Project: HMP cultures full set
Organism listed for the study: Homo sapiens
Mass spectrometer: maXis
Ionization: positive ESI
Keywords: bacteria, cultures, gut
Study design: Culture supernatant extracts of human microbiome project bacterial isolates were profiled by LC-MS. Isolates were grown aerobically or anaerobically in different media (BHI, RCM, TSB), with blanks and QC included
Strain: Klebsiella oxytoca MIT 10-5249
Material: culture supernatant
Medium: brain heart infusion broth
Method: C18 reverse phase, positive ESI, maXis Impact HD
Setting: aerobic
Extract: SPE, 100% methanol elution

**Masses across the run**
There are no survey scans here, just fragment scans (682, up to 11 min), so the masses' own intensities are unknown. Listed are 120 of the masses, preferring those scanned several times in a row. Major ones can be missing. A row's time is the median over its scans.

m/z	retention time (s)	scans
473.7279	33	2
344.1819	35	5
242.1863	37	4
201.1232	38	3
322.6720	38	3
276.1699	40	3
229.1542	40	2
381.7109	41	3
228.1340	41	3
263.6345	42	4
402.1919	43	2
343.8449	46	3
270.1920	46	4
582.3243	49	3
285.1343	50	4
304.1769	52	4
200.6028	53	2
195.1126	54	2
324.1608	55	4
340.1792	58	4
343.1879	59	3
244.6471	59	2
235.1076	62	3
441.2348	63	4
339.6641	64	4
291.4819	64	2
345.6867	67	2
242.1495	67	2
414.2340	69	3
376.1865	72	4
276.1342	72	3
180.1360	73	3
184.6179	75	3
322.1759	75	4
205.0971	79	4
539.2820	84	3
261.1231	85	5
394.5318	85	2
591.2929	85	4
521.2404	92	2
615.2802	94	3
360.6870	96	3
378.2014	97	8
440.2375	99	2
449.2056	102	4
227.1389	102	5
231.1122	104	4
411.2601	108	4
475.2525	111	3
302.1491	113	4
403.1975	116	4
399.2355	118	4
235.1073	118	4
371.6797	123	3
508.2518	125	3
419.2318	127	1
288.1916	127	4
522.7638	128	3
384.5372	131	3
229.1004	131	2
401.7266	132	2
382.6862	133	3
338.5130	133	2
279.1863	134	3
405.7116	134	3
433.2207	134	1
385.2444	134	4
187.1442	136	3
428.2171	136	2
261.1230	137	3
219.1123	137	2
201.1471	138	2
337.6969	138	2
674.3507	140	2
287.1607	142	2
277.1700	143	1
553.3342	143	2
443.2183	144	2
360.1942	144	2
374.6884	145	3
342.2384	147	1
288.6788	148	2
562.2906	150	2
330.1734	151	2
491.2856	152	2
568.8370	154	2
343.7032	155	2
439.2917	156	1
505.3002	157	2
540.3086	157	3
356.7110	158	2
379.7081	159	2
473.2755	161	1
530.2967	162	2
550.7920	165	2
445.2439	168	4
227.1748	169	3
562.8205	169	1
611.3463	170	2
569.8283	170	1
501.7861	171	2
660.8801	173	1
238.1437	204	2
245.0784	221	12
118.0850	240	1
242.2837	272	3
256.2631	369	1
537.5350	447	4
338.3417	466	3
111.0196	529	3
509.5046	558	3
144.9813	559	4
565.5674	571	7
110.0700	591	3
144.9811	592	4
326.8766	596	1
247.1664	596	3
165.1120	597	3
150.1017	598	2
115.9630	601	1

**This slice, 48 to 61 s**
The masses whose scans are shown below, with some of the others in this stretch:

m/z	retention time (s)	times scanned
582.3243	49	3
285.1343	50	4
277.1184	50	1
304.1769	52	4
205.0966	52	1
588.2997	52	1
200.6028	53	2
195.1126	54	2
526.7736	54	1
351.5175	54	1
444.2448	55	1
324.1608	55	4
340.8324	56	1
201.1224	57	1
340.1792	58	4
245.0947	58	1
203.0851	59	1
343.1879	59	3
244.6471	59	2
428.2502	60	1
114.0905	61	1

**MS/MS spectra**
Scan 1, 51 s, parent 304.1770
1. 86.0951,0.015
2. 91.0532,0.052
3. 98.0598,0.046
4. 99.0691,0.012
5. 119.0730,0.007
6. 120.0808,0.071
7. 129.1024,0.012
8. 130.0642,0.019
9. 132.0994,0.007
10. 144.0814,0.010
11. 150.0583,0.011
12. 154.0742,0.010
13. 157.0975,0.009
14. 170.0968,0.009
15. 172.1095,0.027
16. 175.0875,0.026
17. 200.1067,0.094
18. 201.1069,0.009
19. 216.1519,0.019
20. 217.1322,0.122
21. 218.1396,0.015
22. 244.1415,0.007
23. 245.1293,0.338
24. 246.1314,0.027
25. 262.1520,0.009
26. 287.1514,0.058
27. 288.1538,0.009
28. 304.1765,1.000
Likely N=C(N)NCCCC1NC(=O)C(Cc2ccccc2)NC1=O or a close isomer (C15H21N5O2, [M+H]+).

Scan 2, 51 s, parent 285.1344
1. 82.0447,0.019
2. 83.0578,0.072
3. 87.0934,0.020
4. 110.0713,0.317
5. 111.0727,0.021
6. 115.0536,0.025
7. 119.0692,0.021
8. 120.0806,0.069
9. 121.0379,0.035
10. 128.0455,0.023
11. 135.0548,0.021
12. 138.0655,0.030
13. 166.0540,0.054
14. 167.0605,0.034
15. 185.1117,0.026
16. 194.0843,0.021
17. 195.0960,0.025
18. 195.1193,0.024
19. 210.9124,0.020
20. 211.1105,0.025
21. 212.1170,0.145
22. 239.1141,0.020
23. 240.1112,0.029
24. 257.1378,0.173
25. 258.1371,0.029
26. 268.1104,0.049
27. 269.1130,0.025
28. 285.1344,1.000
Tentative composition C15H17N4O2+.
Candidates for C15H16N4O2 [M+H]+, with the chance of each: CYCLO(-HIS-PHE), O=C1NC(Cc2cnc[nH]2)C(=O)NC1Cc1ccccc1 0.29; none of these 0.71

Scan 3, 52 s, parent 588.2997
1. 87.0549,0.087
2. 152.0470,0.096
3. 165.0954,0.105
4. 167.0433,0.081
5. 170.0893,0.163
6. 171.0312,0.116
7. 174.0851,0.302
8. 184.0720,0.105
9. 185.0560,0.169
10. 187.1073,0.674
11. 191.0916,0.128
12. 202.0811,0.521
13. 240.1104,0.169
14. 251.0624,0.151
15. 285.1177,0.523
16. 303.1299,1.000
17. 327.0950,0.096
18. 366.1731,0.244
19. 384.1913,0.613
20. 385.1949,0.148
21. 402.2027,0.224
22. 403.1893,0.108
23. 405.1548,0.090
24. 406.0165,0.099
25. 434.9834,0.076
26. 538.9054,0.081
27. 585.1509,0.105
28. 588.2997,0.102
Tentative composition C24H42N7O10+. A better scan would help confirm this.

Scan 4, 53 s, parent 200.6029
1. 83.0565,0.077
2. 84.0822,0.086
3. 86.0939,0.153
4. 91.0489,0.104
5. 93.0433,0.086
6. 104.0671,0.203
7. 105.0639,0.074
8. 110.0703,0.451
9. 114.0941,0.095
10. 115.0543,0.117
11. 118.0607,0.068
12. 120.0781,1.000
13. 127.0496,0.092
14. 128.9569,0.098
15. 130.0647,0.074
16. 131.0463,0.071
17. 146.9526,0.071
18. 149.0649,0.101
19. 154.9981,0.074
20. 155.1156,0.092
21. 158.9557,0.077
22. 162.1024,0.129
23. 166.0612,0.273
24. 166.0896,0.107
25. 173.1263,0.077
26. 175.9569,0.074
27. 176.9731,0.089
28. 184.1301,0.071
No confident match or formula.

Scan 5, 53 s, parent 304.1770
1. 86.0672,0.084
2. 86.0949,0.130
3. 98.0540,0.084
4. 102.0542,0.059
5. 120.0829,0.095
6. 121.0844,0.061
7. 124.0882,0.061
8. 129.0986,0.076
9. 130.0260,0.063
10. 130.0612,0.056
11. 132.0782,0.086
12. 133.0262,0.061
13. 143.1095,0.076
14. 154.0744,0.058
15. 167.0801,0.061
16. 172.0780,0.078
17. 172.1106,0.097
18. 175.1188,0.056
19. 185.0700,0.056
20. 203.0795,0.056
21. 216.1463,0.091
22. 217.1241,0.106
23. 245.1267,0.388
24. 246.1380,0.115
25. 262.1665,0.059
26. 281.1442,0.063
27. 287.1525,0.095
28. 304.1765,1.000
Tentative composition C15H22N5O2+. A better scan would help confirm this.

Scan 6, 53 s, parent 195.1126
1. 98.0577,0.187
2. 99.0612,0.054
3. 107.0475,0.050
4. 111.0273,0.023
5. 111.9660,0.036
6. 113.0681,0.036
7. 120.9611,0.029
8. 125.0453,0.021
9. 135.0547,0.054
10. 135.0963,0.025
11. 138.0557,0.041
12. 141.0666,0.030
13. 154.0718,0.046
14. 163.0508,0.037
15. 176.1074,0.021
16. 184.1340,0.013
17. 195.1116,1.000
The ion is C10H15N2O2+. A better scan would help confirm this.

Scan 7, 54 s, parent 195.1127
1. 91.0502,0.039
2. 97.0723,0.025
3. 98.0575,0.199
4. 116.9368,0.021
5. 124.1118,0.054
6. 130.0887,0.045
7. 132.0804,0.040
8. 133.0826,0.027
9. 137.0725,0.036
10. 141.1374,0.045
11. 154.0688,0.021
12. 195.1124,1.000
Tentative composition C10H15N2O2+.

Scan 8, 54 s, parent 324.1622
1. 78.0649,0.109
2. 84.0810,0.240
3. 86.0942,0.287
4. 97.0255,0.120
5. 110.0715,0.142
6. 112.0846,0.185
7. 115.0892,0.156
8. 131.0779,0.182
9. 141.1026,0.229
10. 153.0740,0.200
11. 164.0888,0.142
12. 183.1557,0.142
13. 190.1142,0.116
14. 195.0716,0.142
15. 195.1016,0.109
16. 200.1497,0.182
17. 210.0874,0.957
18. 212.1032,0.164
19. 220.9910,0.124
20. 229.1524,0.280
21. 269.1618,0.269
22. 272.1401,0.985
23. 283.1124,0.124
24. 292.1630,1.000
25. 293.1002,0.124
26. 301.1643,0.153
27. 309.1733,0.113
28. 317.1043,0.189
Small ions: 141.1026 C7H13N2O+, 84.0810 C5H10N+.

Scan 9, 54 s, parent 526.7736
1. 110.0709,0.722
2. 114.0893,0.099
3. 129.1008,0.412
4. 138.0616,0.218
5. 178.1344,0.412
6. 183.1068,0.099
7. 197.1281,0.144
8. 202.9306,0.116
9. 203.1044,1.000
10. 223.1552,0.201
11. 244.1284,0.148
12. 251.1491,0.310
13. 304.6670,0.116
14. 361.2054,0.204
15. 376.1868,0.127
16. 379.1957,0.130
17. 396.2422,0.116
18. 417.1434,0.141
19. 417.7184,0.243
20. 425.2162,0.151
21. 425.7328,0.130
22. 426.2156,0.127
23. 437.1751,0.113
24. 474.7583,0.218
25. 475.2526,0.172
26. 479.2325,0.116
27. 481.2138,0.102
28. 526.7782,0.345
No confident match or formula.

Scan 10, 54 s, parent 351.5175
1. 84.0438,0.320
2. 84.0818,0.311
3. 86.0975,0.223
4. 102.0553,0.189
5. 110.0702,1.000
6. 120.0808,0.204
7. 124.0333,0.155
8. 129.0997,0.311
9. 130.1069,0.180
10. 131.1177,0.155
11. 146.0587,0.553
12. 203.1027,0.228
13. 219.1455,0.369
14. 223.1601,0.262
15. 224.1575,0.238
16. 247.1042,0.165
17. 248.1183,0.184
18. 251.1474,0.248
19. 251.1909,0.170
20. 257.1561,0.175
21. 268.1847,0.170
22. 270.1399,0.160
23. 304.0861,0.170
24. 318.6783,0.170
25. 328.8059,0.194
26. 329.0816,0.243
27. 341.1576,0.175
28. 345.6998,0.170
Small ions: 120.0808 C8H10N+, 102.0553 C4H8NO2+, 84.0438 C4H6NO+.

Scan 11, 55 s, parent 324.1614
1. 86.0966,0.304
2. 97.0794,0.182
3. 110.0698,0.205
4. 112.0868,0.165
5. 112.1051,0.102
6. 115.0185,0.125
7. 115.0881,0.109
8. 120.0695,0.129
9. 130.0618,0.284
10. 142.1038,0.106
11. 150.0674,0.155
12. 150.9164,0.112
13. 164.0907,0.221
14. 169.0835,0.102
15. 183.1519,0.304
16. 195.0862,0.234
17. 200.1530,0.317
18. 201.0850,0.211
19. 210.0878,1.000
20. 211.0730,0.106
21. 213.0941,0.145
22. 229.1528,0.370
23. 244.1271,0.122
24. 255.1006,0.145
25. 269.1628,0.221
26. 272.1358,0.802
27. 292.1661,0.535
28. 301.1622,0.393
Tentative composition C20H22NO3+. A better scan would help confirm this. Much of the strong signal is not assigned to this ion.

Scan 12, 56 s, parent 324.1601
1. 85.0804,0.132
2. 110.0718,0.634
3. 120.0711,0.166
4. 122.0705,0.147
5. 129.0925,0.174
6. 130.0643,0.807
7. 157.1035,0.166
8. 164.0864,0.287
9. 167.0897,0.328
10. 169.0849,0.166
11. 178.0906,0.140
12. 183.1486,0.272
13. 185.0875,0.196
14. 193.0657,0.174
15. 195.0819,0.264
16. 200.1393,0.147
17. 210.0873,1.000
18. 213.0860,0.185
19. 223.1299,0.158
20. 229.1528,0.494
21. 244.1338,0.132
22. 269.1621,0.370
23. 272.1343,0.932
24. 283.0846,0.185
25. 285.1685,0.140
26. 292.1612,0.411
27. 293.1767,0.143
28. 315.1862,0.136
Tentative composition C20H22NO3+. A better scan would help confirm this. Much of the strong signal is not assigned to this ion.

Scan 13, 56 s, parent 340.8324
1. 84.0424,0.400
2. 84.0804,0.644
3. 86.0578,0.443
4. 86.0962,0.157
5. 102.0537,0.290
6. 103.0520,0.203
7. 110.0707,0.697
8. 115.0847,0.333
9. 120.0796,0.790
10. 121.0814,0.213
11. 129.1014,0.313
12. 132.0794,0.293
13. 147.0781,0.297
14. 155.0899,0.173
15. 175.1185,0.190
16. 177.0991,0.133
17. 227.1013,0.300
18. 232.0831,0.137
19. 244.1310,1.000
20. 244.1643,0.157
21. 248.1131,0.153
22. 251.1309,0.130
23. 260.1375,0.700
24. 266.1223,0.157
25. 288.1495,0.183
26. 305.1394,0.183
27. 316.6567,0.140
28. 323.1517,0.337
Small ions: 102.0537 C4H8NO2+, 86.0962 C5H12N+, 84.0804 C5H10N+.

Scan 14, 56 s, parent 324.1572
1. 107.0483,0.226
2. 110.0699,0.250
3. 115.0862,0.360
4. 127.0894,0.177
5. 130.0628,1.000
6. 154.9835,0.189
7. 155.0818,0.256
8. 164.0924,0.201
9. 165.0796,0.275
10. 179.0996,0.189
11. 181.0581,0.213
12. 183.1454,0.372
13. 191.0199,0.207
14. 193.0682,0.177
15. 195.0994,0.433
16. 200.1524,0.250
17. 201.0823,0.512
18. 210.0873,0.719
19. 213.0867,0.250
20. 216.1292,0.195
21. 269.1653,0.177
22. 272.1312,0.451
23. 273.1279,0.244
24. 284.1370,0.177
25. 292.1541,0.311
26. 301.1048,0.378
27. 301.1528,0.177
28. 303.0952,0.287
Tentative composition C20H22NO3+. A better scan would help confirm this. Much of the strong signal is not assigned to this ion.

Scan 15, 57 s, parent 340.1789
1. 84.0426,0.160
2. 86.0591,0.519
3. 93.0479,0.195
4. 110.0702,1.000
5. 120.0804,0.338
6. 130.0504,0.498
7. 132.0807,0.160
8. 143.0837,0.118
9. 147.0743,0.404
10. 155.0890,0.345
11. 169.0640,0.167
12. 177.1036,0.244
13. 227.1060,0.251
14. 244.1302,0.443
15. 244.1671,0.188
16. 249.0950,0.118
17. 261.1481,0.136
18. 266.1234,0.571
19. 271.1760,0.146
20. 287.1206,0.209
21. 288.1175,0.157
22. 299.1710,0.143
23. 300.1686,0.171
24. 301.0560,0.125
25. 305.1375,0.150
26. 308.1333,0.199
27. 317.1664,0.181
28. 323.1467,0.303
Likely Alogliptin, Cn1c(=O)cc(N2CCCC(N)C2)n(Cc2ccccc2C#N)c1=O or a close isomer (C18H21N5O2, [M+H]+). A better scan would help confirm this.
Candidates for C18H21N5O2 [M+H]+, with the chance of each: Alogliptin, Cn1c(=O)cc(N2CCCC(N)C2)n(Cc2ccccc2C#N)c1=O 0.42; none of these 0.58

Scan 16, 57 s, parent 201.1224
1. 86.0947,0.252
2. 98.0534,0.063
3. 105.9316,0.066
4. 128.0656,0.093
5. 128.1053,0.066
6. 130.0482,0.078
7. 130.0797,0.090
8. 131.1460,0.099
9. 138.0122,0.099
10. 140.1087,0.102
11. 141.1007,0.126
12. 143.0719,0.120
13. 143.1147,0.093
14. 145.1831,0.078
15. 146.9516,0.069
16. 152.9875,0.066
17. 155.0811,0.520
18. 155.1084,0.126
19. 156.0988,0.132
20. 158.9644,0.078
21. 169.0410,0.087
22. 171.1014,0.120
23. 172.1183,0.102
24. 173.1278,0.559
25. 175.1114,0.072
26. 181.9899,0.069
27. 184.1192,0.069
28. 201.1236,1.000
Tentative composition C9H17N2O3+.

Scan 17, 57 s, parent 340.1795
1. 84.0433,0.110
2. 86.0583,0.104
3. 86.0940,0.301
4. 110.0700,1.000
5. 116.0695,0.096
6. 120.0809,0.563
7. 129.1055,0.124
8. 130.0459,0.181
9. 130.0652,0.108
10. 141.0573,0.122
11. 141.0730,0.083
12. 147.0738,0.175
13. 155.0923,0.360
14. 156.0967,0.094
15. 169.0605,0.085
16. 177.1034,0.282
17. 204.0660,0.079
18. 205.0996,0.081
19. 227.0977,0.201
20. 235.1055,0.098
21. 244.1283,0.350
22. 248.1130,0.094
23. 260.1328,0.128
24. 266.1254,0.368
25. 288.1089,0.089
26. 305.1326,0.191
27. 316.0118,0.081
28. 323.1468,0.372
Tentatively Alogliptin, Cn1c(=O)cc(N2CCCC(N)C2)n(Cc2ccccc2C#N)c1=O or a related isomer (C18H21N5O2, [M+H]+). A better scan would help confirm this.
Candidates for C18H21N5O2 [M+H]+, with the chance of each: Alogliptin, Cn1c(=O)cc(N2CCCC(N)C2)n(Cc2ccccc2C#N)c1=O 0.36; none of these 0.64

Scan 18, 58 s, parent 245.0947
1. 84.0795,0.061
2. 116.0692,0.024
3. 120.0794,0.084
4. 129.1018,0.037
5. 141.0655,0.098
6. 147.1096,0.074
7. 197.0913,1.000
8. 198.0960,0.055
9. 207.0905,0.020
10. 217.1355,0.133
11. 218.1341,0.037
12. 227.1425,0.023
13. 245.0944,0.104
Tentatively CSCCC1NC(=O)C2CC(O)CN2C1=O or a related isomer (C10H16N2O3S, [M+H]+).

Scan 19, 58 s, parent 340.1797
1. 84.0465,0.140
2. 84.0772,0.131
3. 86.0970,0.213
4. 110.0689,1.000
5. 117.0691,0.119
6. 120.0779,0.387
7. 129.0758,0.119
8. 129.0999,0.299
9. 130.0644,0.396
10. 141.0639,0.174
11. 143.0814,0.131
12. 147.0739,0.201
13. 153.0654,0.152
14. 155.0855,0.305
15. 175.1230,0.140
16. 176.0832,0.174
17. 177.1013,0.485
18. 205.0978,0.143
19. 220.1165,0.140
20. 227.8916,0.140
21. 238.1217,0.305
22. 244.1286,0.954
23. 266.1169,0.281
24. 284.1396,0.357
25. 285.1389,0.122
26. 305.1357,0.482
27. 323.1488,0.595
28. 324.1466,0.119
Small ions: 155.0855 C12H11+, 130.0644 C9H8N+, 117.0691 C9H9+, 86.0970 C5H12N+.

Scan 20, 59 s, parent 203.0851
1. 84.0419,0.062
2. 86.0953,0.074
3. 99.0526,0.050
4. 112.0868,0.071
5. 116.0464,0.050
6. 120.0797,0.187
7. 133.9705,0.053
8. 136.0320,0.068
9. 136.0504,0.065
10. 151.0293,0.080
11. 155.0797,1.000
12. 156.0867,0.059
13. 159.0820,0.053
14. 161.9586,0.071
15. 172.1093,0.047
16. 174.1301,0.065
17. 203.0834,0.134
The ion is C8H15N2O2S+. A better scan would help confirm this. Much of the strong signal is not assigned to this ion.

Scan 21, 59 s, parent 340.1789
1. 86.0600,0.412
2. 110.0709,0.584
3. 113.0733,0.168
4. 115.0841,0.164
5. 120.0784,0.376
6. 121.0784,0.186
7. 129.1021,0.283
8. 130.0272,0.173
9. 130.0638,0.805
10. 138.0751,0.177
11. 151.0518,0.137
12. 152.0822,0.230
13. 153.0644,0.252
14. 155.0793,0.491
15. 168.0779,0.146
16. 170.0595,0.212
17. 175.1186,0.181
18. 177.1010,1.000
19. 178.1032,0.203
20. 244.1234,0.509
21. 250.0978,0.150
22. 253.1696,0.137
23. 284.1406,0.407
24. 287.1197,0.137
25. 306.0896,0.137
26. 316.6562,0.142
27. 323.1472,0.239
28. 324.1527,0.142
Tentatively Alogliptin, Cn1c(=O)cc(N2CCCC(N)C2)n(Cc2ccccc2C#N)c1=O or a related isomer (C18H21N5O2, [M+H]+). A better scan would help confirm this.
Candidates for C18H21N5O2 [M+H]+, with the chance of each: Alogliptin, Cn1c(=O)cc(N2CCCC(N)C2)n(Cc2ccccc2C#N)c1=O 0.35; none of these 0.65

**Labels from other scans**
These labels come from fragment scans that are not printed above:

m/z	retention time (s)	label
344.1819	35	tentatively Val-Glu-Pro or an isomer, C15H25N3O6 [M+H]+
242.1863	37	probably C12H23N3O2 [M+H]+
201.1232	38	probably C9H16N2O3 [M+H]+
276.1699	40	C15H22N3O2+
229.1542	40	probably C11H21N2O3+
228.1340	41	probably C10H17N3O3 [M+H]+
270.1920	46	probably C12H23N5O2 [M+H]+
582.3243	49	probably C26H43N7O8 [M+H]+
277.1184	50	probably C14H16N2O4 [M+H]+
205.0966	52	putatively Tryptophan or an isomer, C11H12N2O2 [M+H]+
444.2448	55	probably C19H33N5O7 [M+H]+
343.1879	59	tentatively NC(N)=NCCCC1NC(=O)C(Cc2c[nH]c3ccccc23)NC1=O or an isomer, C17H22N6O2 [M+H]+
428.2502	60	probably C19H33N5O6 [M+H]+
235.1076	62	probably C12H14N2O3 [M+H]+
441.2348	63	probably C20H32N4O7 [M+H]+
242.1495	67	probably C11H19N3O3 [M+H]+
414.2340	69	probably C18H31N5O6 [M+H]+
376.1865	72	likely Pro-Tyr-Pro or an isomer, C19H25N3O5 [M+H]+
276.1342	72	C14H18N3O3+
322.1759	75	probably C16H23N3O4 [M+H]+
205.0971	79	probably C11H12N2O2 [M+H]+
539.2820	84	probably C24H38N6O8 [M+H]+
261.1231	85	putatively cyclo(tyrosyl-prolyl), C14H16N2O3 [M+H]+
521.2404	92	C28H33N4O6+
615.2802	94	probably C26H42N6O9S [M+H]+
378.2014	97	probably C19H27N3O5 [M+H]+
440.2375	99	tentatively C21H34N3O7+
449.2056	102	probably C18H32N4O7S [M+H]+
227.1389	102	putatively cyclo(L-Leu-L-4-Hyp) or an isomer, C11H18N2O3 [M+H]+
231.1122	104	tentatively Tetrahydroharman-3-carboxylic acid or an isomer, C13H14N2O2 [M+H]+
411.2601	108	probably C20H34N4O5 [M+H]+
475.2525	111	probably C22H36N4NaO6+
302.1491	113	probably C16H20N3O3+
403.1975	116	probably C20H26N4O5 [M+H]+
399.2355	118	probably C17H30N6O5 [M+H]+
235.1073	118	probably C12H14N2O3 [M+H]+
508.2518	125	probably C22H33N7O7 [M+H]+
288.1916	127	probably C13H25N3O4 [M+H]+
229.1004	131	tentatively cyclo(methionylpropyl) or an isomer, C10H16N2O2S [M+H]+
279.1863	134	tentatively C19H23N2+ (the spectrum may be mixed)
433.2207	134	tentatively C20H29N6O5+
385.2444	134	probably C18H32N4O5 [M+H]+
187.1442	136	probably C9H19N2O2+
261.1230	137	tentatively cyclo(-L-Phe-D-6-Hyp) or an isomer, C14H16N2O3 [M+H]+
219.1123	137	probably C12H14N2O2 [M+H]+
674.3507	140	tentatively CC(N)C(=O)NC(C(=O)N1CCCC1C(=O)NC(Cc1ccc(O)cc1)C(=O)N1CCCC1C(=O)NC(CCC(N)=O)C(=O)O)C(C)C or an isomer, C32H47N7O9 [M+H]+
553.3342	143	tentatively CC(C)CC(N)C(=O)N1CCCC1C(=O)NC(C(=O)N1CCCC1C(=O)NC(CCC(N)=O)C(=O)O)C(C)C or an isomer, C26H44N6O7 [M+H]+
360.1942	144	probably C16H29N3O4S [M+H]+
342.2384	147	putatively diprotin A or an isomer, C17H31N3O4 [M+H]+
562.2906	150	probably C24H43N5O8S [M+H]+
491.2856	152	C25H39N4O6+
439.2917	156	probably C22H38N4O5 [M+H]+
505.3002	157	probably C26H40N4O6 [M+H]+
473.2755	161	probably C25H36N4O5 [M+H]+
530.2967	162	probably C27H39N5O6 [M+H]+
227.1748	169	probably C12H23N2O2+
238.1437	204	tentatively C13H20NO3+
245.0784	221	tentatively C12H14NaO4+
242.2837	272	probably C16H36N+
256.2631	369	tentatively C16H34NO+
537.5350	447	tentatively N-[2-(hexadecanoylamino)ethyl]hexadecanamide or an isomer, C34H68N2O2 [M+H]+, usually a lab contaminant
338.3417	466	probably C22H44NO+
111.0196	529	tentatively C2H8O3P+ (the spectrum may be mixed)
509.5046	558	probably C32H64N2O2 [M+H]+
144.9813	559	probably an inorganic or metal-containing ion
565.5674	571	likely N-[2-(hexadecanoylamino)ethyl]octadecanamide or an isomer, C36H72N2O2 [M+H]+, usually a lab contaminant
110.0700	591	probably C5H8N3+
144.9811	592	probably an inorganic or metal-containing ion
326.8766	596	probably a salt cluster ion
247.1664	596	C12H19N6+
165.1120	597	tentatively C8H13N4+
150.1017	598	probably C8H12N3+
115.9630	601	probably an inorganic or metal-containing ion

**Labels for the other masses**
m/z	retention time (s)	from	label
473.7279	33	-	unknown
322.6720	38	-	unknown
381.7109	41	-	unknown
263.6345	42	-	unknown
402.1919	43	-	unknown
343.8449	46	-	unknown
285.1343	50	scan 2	tentatively C15H17N4O2+
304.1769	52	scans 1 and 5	likely N=C(N)NCCCC1NC(=O)C(Cc2ccccc2)NC1=O or an isomer, C15H21N5O2 [M+H]+
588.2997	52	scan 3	tentatively C24H42N7O10+
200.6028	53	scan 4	unknown
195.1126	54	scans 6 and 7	probably C10H15N2O2+
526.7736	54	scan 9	unknown
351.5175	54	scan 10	unknown
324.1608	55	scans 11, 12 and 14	tentatively C20H22NO3+ (the spectrum may be mixed)
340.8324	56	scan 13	unknown
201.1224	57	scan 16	tentatively C9H17N2O3+
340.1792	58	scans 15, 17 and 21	likely Alogliptin or an isomer, C18H21N5O2 [M+H]+
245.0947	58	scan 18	tentatively CSCCC1NC(=O)C2CC(O)CN2C1=O or an isomer, C10H16N2O3S [M+H]+
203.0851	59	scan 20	probably C8H15N2O2S+ (the spectrum may be mixed)
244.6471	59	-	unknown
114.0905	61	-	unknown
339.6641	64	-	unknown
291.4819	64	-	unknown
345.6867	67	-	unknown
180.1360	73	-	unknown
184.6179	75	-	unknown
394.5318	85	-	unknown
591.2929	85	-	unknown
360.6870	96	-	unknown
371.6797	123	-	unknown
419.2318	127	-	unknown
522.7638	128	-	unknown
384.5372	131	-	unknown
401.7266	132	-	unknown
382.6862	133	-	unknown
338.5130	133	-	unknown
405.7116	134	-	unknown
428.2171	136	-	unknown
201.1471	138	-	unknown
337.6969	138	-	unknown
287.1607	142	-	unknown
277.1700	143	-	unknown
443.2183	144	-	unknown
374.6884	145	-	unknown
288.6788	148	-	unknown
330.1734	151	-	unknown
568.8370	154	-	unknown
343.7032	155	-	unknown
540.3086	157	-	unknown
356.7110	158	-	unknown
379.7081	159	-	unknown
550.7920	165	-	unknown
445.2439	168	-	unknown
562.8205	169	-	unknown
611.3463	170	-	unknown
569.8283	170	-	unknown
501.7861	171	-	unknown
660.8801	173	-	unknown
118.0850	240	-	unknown